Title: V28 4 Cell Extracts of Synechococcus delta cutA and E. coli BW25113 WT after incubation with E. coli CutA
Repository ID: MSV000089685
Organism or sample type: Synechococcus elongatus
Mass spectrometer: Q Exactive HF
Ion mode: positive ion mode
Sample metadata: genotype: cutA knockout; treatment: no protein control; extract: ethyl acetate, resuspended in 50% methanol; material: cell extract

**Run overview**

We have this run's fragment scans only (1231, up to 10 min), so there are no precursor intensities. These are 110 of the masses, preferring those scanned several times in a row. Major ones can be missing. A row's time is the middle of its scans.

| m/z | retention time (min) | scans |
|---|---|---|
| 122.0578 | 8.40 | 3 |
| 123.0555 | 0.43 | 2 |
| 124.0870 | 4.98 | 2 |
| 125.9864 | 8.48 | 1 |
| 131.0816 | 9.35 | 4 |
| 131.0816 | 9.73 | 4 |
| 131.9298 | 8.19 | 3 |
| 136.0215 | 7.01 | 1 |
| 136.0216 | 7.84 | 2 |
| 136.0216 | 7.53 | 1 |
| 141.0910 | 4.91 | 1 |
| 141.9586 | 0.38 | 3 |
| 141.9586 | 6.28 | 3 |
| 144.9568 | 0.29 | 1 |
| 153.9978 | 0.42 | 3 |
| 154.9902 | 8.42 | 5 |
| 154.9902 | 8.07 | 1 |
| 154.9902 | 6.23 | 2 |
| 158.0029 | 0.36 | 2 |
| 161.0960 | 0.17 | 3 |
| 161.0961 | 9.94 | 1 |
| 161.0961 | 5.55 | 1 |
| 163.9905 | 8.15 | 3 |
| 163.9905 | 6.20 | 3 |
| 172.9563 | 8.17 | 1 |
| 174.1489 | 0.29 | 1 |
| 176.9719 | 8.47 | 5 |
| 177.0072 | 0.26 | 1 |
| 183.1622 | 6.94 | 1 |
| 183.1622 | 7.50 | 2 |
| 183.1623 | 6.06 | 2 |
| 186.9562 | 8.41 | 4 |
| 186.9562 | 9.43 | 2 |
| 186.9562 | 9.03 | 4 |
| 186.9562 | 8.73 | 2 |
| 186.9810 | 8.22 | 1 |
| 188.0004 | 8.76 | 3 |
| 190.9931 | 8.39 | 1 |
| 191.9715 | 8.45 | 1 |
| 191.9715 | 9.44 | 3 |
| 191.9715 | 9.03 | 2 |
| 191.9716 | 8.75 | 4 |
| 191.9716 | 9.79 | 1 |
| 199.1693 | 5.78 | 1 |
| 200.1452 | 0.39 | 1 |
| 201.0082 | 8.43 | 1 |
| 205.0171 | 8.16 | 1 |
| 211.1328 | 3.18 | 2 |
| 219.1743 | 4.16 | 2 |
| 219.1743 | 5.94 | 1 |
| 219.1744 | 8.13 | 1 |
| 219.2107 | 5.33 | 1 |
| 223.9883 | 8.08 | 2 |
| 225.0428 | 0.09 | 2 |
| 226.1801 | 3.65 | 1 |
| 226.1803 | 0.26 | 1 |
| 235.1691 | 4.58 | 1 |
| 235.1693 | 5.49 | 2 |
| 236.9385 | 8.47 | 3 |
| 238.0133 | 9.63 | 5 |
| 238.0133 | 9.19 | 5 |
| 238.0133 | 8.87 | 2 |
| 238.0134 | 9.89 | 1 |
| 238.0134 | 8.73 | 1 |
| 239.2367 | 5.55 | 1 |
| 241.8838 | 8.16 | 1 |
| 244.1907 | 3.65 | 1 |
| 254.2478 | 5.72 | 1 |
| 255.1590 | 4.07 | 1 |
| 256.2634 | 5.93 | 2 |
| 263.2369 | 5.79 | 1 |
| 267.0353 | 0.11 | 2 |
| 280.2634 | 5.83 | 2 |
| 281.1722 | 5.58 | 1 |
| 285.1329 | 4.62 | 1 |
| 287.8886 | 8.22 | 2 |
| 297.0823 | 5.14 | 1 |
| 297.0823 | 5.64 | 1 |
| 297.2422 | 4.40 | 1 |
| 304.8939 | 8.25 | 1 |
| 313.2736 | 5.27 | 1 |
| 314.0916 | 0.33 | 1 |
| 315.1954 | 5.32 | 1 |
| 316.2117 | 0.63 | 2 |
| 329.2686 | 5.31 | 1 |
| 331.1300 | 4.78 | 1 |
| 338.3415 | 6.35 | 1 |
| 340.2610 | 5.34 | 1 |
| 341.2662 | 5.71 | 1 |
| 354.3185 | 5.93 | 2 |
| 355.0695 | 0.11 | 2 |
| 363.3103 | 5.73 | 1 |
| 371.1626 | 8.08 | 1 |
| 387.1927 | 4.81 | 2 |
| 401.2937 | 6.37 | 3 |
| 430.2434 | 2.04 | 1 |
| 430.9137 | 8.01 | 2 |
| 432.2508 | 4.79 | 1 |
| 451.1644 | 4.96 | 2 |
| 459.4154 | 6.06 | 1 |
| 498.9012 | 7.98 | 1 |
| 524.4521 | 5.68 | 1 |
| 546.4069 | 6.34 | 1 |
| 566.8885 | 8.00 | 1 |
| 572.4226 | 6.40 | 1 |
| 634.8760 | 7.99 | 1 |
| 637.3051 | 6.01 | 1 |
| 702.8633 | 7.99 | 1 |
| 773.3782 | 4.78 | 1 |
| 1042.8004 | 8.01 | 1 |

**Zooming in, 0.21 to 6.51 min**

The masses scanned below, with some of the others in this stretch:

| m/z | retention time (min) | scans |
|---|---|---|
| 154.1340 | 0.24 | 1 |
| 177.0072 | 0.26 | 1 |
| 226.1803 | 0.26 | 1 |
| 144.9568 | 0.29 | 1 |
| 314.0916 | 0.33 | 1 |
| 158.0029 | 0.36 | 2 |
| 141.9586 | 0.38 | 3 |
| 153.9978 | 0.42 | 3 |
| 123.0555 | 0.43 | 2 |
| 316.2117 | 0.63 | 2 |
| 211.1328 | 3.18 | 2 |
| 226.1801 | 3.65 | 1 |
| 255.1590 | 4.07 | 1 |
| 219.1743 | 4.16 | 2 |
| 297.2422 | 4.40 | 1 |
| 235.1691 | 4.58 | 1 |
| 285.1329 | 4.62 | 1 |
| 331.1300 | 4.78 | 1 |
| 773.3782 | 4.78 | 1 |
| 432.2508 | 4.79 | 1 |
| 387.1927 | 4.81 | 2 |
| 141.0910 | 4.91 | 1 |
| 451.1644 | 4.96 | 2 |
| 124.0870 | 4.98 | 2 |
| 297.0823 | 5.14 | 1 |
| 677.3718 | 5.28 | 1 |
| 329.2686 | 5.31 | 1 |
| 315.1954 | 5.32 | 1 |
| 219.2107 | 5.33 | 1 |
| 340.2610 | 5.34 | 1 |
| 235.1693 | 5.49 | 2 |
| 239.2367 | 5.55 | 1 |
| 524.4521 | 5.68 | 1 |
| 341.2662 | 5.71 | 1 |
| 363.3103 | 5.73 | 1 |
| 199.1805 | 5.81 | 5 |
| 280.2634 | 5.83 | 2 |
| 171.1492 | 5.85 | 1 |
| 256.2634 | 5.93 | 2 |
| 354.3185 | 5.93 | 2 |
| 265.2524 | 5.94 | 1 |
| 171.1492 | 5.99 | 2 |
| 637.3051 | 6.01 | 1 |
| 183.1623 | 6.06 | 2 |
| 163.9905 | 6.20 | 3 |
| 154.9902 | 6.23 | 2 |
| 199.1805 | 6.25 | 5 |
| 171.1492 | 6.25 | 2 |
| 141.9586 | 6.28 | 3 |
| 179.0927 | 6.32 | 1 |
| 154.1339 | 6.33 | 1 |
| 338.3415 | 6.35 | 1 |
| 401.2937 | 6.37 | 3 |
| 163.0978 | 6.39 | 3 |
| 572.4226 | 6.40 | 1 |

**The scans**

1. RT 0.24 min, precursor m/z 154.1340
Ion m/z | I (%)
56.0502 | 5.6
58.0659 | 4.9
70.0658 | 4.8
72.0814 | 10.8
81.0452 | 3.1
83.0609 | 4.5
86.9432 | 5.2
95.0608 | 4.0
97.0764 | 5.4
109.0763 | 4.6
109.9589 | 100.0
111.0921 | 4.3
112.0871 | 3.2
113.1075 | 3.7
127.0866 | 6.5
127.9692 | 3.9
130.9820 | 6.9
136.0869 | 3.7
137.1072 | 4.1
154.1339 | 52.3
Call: Best ion formula, uncertain: C8H16N3+. Some main peaks are unassigned, so the spectrum may be mixed.

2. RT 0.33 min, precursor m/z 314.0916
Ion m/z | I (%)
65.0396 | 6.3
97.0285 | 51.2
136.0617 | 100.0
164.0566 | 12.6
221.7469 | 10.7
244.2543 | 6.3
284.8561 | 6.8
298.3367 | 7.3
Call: Likely 5'-Deoxy-5'-(methylsulfinyl)adenosine, C[S+]([O-])CC1OC(n2cnc3c(N)ncnc32)C(O)C1O (C11H15N5O4S, [M+H]+). Likely class: 5'-deoxyribonucleosides.
Fragment ions:
- 65.0396: C5H5+
- 97.0285: C5H5O2+
- 164.0566: C6H6N5O+ (loss of C5H10O3S)
Candidates for C11H15N5O4S [M+H]+, with the chance of each:
- 5'-Deoxy-5'-(methylsulfinyl)adenosine, C[S+]([O-])CC1OC(n2cnc3c(N)ncnc32)C(O)C1O 70%
- other 30%

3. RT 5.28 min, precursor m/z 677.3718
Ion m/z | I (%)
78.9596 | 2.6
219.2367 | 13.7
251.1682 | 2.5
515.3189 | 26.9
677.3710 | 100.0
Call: Best ion formula, uncertain: C31H58NaO14+.
Fragment ions:
- 515.3189: C25H48NaO9+ (loss of C6H10O5)
- 677.3710: precursor

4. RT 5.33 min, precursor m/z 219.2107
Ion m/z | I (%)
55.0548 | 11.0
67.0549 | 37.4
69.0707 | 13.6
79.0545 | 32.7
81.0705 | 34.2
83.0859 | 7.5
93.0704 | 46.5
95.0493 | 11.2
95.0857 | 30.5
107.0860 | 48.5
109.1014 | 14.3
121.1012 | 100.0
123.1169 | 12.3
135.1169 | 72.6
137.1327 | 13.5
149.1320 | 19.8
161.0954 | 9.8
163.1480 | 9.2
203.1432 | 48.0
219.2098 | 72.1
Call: The ion is C16H27+.
Fragment ions:
- 55.0548: C4H7+ (loss of C12H20)
- 67.0549: C5H7+ (loss of C11H20)
- 69.0707: C5H9+ (loss of C11H18)
- 79.0545: C6H7+ (loss of C10H20)
- 81.0705: C6H9+ (loss of C10H18)
- 83.0859: C6H11+ (loss of C10H16)
- 93.0704: C7H9+ (loss of C9H18)
- 95.0857: C7H11+ (loss of C9H16)
- 107.0860: C8H11+ (loss of C8H16)
- 109.1014: C8H13+ (loss of C8H14)
- 121.1012: C9H13+ (loss of C7H14)
- 123.1169: C9H15+ (loss of C7H12)
- 135.1169: C10H15+ (loss of C6H12)
- 137.1327: C10H17+ (loss of C6H10)
- 149.1320: C11H17+ (loss of C5H10)
- 163.1480: C12H19+ (loss of C4H8)
- 219.2098: precursor

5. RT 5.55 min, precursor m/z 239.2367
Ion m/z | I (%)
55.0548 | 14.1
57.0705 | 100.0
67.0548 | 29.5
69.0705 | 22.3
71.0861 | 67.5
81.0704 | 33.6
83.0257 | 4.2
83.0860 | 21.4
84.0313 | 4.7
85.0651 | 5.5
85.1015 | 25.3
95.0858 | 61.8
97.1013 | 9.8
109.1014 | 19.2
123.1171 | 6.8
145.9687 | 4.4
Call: The ion is C16H31O+. Likely class: Fatty Acyls.
Fragment ions:
- 55.0548: C4H7+ (loss of C12H24O)
- 57.0705: C4H9+ (loss of C12H22O)
- 67.0548: C5H7+ (loss of C11H24O)
- 69.0705: C5H9+ (loss of C11H22O)
- 71.0861: C5H11+ (loss of C11H20O)
- 81.0704: C6H9+ (loss of C10H22O)
- 83.0860: C6H11+ (loss of C10H20O)
- 85.0651: C5H9O+ (loss of C11H22)
- 85.1015: C6H13+ (loss of C10H18O)
- 95.0858: C7H11+ (loss of C9H20O)
- 97.1013: C7H13+ (loss of C9H18O)
- 109.1014: C8H13+ (loss of C8H18O)
- 123.1171: C9H15+ (loss of C7H16O)

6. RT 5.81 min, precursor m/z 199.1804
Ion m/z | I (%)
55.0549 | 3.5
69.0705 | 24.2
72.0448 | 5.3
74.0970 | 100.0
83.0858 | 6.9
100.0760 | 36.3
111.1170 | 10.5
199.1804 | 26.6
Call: Ion C11H23N2O+, likely [M+H]+ of C11H22N2O; structure open.
Fragment ions:
- 69.0705: C5H9+ (loss of C6H14N2O)
- 72.0448: C3H6NO+ (loss of C8H17N)
- 74.0970: C4H12N+ (loss of C7H11NO)
- 83.0858: C6H11+ (loss of C5H12N2O)
- 100.0760: C5H10NO+ (loss of C6H13N)
- 111.1170: C8H15+ (loss of C3H8N2O)
- 199.1804: precursor
Candidates for C11H22N2O [M+H]+, with the chance of each:
- 3-cyclohexyl-1,1-diethylurea, CCN(CC)C(=O)NC1CCCCC1 30%
- other 70%

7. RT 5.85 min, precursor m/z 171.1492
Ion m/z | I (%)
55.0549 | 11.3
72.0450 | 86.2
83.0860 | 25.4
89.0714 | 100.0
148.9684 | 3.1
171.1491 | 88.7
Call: Ion C9H19N2O+, likely [M+H]+ of C9H18N2O; structure open.
Fragment ions:
- 55.0549: C4H7+ (loss of C5H12N2O)
- 72.0450: C3H6NO+ (loss of C6H13N)
- 83.0860: C6H11+ (loss of C3H8N2O)
- 89.0714: C3H9N2O+ (loss of C6H10)
- 171.1491: precursor
Candidates for C9H18N2O [M+H]+, with the chance of each:
- 3-Cyclohexyl-1,1-dimethylurea, CN(C)C(=O)NC1CCCCC1 28%
- other 72%

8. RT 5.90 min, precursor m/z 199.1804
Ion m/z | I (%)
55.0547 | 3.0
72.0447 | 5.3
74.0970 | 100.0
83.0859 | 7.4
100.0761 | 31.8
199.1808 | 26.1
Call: Ion C11H23N2O+, likely [M+H]+ of C11H22N2O; structure open.
Fragment ions:
- 72.0447: C3H6NO+ (loss of C8H17N)
- 74.0970: C4H12N+ (loss of C7H11NO)
- 83.0859: C6H11+ (loss of C5H12N2O)
- 100.0761: C5H10NO+ (loss of C6H13N)
- 199.1808: precursor
Candidates for C11H22N2O [M+H]+, with the chance of each:
- 3-cyclohexyl-1,1-diethylurea, CCN(CC)C(=O)NC1CCCCC1 20%
- other 80%

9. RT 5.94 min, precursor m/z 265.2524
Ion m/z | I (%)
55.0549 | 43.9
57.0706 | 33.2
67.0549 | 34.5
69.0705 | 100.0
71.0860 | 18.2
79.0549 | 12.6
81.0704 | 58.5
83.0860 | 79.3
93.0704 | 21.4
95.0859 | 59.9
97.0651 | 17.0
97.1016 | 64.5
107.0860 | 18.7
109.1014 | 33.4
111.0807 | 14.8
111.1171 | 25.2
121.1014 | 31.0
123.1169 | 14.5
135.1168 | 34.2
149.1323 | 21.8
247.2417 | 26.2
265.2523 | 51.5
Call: The ion is C18H33O+.
Fragment ions:
- 55.0549: C4H7+
- 57.0706: C4H9+
- 67.0549: C5H7+ (loss of C13H26O)
- 69.0705: C5H9+ (loss of C13H24O)
- 71.0860: C5H11+ (loss of C13H22O)
- 79.0549: C6H7+ (loss of C12H26O)
- 81.0704: C6H9+ (loss of C12H24O)
- 83.0860: C6H11+ (loss of C12H22O)
- 93.0704: C7H9+ (loss of C11H24O)
- 95.0859: C7H11+ (loss of C11H22O)
- 97.0651: C6H9O+ (loss of C12H24)
- 97.1016: C7H13+ (loss of C11H20O)
- 107.0860: C8H11+ (loss of C10H22O)
- 109.1014: C8H13+ (loss of C10H20O)
- 111.0807: C7H11O+ (loss of C11H22)
- 111.1171: C8H15+ (loss of C10H18O)
- 121.1014: C9H13+ (loss of C9H20O)
- 123.1169: C9H15+ (loss of C9H18O)
- 135.1168: C10H15+ (loss of C8H18O)
- 149.1323: C11H17+ (loss of C7H16O)
- 265.2523: precursor

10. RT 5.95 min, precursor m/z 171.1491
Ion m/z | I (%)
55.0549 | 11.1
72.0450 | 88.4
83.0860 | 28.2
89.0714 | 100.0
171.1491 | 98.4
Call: Ion C9H19N2O+, likely [M+H]+ of C9H18N2O; structure open.
Fragment ions:
- 55.0549: C4H7+ (loss of C5H12N2O)
- 72.0450: C3H6NO+ (loss of C6H13N)
- 83.0860: C6H11+ (loss of C3H8N2O)
- 89.0714: C3H9N2O+ (loss of C6H10)
- 171.1491: precursor
Candidates for C9H18N2O [M+H]+, with the chance of each:
- 3-Cyclohexyl-1,1-dimethylurea, CN(C)C(=O)NC1CCCCC1 28%
- other 72%

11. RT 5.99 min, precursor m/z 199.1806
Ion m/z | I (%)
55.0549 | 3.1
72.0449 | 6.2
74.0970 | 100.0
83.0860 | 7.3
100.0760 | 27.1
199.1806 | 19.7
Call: Ion C11H23N2O+, likely [M+H]+ of C11H22N2O; structure open.
Fragment ions:
- 72.0449: C3H6NO+ (loss of C8H17N)
- 74.0970: C4H12N+ (loss of C7H11NO)
- 83.0860: C6H11+ (loss of C5H12N2O)
- 100.0760: C5H10NO+ (loss of C6H13N)
- 199.1806: precursor
Candidates for C11H22N2O [M+H]+, with the chance of each:
- 3-cyclohexyl-1,1-diethylurea, CCN(CC)C(=O)NC1CCCCC1 20%
- other 80%

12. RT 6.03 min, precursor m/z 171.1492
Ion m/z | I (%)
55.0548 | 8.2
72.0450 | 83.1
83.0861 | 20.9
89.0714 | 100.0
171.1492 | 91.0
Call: Ion C9H19N2O+, likely [M+H]+ of C9H18N2O; structure open.
Fragment ions:
- 55.0548: C4H7+ (loss of C5H12N2O)
- 72.0450: C3H6NO+ (loss of C6H13N)
- 83.0861: C6H11+ (loss of C3H8N2O)
- 89.0714: C3H9N2O+ (loss of C6H10)
- 171.1492: precursor
Candidates for C9H18N2O [M+H]+, with the chance of each:
- 3-Cyclohexyl-1,1-dimethylurea, CN(C)C(=O)NC1CCCCC1 28%
- other 72%

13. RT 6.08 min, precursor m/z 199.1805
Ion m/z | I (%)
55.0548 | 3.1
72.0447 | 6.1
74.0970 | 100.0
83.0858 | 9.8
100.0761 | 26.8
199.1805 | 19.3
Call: Ion C11H23N2O+, likely [M+H]+ of C11H22N2O; structure open.
Fragment ions:
- 72.0447: C3H6NO+ (loss of C8H17N)
- 74.0970: C4H12N+ (loss of C7H11NO)
- 83.0858: C6H11+ (loss of C5H12N2O)
- 100.0761: C5H10NO+ (loss of C6H13N)
- 199.1805: precursor
Candidates for C11H22N2O [M+H]+, with the chance of each:
- 3-cyclohexyl-1,1-diethylurea, CCN(CC)C(=O)NC1CCCCC1 20%
- other 80%

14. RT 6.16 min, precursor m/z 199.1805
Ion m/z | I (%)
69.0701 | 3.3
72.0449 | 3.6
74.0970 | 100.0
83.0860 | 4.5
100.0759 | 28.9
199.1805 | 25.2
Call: Ion C11H23N2O+, likely [M+H]+ of C11H22N2O; structure open. Likely class: Organic carbonic acids and derivatives.
Fragment ions:
- 74.0970: C4H12N+ (loss of C7H11NO)
- 83.0860: C6H11+ (loss of C5H12N2O)
- 100.0759: C5H10NO+ (loss of C6H13N)
- 199.1805: precursor
Candidates for C11H22N2O [M+H]+, with the chance of each:
- 3-cyclohexyl-1,1-diethylurea, CCN(CC)C(=O)NC1CCCCC1 20%
- other 80%

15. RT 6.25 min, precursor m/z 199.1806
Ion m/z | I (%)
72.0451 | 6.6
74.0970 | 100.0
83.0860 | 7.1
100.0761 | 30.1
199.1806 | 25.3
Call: Ion C11H23N2O+, likely [M+H]+ of C11H22N2O; structure open.
Fragment ions:
- 72.0451: C3H6NO+ (loss of C8H17N)
- 74.0970: C4H12N+ (loss of C7H11NO)
- 83.0860: C6H11+ (loss of C5H12N2O)
- 100.0761: C5H10NO+ (loss of C6H13N)
- 199.1806: precursor
Candidates for C11H22N2O [M+H]+, with the chance of each:
- 3-cyclohexyl-1,1-diethylurea, CCN(CC)C(=O)NC1CCCCC1 20%
- other 80%

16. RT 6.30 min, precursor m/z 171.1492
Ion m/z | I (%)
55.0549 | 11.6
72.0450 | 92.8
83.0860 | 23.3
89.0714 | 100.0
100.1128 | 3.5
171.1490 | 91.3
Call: Ion C9H19N2O+, likely [M+H]+ of C9H18N2O; structure open.
Fragment ions:
- 55.0549: C4H7+ (loss of C5H12N2O)
- 72.0450: C3H6NO+ (loss of C6H13N)
- 83.0860: C6H11+ (loss of C3H8N2O)
- 89.0714: C3H9N2O+ (loss of C6H10)
- 171.1490: precursor
Candidates for C9H18N2O [M+H]+, with the chance of each:
- 3-Cyclohexyl-1,1-dimethylurea, CN(C)C(=O)NC1CCCCC1 28%
- other 72%

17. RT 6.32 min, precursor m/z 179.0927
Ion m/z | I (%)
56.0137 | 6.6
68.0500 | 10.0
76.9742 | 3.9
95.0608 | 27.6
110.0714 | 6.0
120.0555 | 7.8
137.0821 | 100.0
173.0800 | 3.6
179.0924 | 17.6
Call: Ion C8H11N4O+, likely [M+H]+ of C8H10N4O; structure open.
Fragment ions:
- 56.0137: C2H2NO+ (loss of C6H9N3)
- 68.0500: C4H6N+ (loss of C4H5N3O)
- 95.0608: C5H7N2+ (loss of C3H4N2O)
- 110.0714: C5H8N3+ (loss of C3H3NO)
- 120.0555: C6H6N3+ (loss of C2H5NO)
- 137.0821: C6H9N4+ (loss of C2H2O)
- 179.0924: precursor

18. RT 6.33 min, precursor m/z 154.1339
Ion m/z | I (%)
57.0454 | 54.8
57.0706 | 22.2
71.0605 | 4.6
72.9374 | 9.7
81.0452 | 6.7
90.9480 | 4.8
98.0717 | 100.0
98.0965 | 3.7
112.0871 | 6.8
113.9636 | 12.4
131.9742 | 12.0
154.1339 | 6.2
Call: Ion C8H16N3+, likely [M+H]+ of C8H15N3; structure open.
Fragment ions:
- 57.0454: C2H5N2+ (loss of C6H11N)
- 57.0706: C4H9+ (loss of C4H7N3)
- 71.0605: C3H7N2+ (loss of C5H9N)
- 81.0452: C4H5N2+ (loss of C4H11N)
- 98.0717: C4H8N3+ (loss of C4H8)
- 112.0871: C5H10N3+ (loss of C3H6)
- 154.1339: precursor

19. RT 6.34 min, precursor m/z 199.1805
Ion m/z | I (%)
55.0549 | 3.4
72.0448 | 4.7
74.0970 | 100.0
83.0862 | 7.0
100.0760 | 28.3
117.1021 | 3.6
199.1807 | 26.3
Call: Ion C11H23N2O+, likely [M+H]+ of C11H22N2O; structure open. Likely class: Organic carbonic acids and derivatives.
Fragment ions:
- 72.0448: C3H6NO+ (loss of C8H17N)
- 74.0970: C4H12N+ (loss of C7H11NO)
- 83.0862: C6H11+ (loss of C5H12N2O)
- 100.0760: C5H10NO+ (loss of C6H13N)
- 199.1807: precursor
Candidates for C11H22N2O [M+H]+, with the chance of each:
- 3-cyclohexyl-1,1-diethylurea, CCN(CC)C(=O)NC1CCCCC1 20%
- other 80%

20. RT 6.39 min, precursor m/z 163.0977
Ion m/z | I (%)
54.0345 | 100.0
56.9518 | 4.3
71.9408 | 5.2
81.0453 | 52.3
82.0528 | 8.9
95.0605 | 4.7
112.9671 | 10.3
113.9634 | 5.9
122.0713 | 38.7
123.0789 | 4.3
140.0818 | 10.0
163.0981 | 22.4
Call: The ion is C8H11N4+.
Fragment ions:
- 54.0345: C3H4N+ (loss of C5H7N3)
- 81.0453: C4H5N2+ (loss of C4H6N2)
- 95.0605: C5H7N2+ (loss of C3H4N2)
- 122.0713: C6H8N3+ (loss of C2H3N)
- 163.0981: precursor

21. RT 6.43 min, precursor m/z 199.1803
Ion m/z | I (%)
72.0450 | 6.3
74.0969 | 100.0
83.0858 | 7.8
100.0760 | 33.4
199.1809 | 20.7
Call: Ion C11H23N2O+, likely [M+H]+ of C11H22N2O; structure open.
Fragment ions:
- 72.0450: C3H6NO+ (loss of C8H17N)
- 74.0969: C4H12N+ (loss of C7H11NO)
- 83.0858: C6H11+ (loss of C5H12N2O)
- 100.0760: C5H10NO+ (loss of C6H13N)
- 199.1809: precursor
Candidates for C11H22N2O [M+H]+, with the chance of each:
- 3-cyclohexyl-1,1-diethylurea, CCN(CC)C(=O)NC1CCCCC1 20%
- other 80%

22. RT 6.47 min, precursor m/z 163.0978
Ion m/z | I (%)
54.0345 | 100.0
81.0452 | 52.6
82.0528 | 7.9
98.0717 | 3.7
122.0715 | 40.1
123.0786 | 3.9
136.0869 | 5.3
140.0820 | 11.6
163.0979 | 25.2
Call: The ion is C8H11N4+.
Fragment ions:
- 54.0345: C3H4N+ (loss of C5H7N3)
- 81.0452: C4H5N2+ (loss of C4H6N2)
- 122.0715: C6H8N3+ (loss of C2H3N)
- 136.0869: C7H10N3+ (loss of HCN)
- 163.0979: precursor

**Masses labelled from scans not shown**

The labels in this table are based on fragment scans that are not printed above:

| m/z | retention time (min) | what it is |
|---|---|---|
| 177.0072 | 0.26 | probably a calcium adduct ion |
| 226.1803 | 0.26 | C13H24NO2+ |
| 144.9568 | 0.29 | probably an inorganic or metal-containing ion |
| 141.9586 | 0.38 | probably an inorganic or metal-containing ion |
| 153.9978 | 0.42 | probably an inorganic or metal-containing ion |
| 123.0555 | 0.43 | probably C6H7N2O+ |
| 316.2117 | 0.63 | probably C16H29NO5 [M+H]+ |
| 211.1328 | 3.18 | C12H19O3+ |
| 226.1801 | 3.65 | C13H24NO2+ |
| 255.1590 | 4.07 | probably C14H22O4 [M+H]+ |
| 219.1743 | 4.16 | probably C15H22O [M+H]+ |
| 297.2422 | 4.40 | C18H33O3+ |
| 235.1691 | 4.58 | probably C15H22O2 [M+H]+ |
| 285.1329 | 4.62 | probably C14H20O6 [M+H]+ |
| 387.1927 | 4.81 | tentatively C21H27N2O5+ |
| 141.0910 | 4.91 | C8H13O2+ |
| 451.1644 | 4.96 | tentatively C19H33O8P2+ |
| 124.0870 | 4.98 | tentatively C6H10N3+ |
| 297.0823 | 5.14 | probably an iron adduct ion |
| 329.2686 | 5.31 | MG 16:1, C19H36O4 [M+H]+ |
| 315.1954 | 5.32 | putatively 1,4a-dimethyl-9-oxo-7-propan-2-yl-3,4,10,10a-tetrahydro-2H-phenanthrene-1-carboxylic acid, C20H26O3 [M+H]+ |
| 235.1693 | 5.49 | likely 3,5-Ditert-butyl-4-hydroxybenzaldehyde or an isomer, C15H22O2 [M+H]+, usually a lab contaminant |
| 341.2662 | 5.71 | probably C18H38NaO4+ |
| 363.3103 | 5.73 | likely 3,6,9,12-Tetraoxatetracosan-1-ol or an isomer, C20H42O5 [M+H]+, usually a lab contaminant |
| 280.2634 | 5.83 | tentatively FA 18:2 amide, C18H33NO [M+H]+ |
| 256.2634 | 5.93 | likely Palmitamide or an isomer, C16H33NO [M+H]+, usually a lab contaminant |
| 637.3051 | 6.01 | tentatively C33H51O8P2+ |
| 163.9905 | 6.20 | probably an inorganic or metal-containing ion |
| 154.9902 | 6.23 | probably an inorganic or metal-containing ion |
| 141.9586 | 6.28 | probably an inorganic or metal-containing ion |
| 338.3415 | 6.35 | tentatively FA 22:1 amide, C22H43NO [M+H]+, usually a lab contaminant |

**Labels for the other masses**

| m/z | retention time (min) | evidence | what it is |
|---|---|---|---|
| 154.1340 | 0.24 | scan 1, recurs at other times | tentatively C8H16N3+ (the spectrum may be mixed) (perhaps background, or a peak's tail) |
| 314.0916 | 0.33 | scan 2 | likely 5'-Deoxy-5'-(methylsulfinyl)adenosine, C11H15N5O4S [M+H]+ |
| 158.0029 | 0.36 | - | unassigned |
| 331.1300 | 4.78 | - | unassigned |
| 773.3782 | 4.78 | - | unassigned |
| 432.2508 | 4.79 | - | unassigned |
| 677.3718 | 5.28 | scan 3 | tentatively C31H58NaO14+ |
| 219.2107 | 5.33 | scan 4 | C16H27+ |
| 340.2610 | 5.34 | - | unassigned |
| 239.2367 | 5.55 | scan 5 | C16H31O+ |
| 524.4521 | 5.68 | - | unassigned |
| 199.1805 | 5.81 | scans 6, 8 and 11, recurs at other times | probably C11H22N2O [M+H]+ (perhaps background, or a peak's tail) |
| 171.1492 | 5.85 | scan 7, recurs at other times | probably C9H18N2O [M+H]+ (perhaps background, or a peak's tail) |
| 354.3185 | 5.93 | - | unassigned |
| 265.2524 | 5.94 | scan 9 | C18H33O+ |
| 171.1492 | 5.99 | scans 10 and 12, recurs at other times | probably C9H18N2O [M+H]+ (perhaps background, or a peak's tail) |
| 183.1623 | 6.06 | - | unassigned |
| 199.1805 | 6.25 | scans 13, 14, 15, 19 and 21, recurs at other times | probably C11H22N2O [M+H]+ (perhaps background, or a peak's tail) |
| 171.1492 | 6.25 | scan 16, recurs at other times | probably C9H18N2O [M+H]+ (perhaps background, or a peak's tail) |
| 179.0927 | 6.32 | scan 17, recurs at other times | probably C8H10N4O [M+H]+ (perhaps background, or a peak's tail) |
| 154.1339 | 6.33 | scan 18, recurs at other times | probably C8H15N3 [M+H]+ (perhaps background, or a peak's tail) |
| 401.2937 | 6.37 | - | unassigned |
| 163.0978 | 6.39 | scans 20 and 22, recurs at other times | C8H11N4+ (perhaps background, or a peak's tail) |
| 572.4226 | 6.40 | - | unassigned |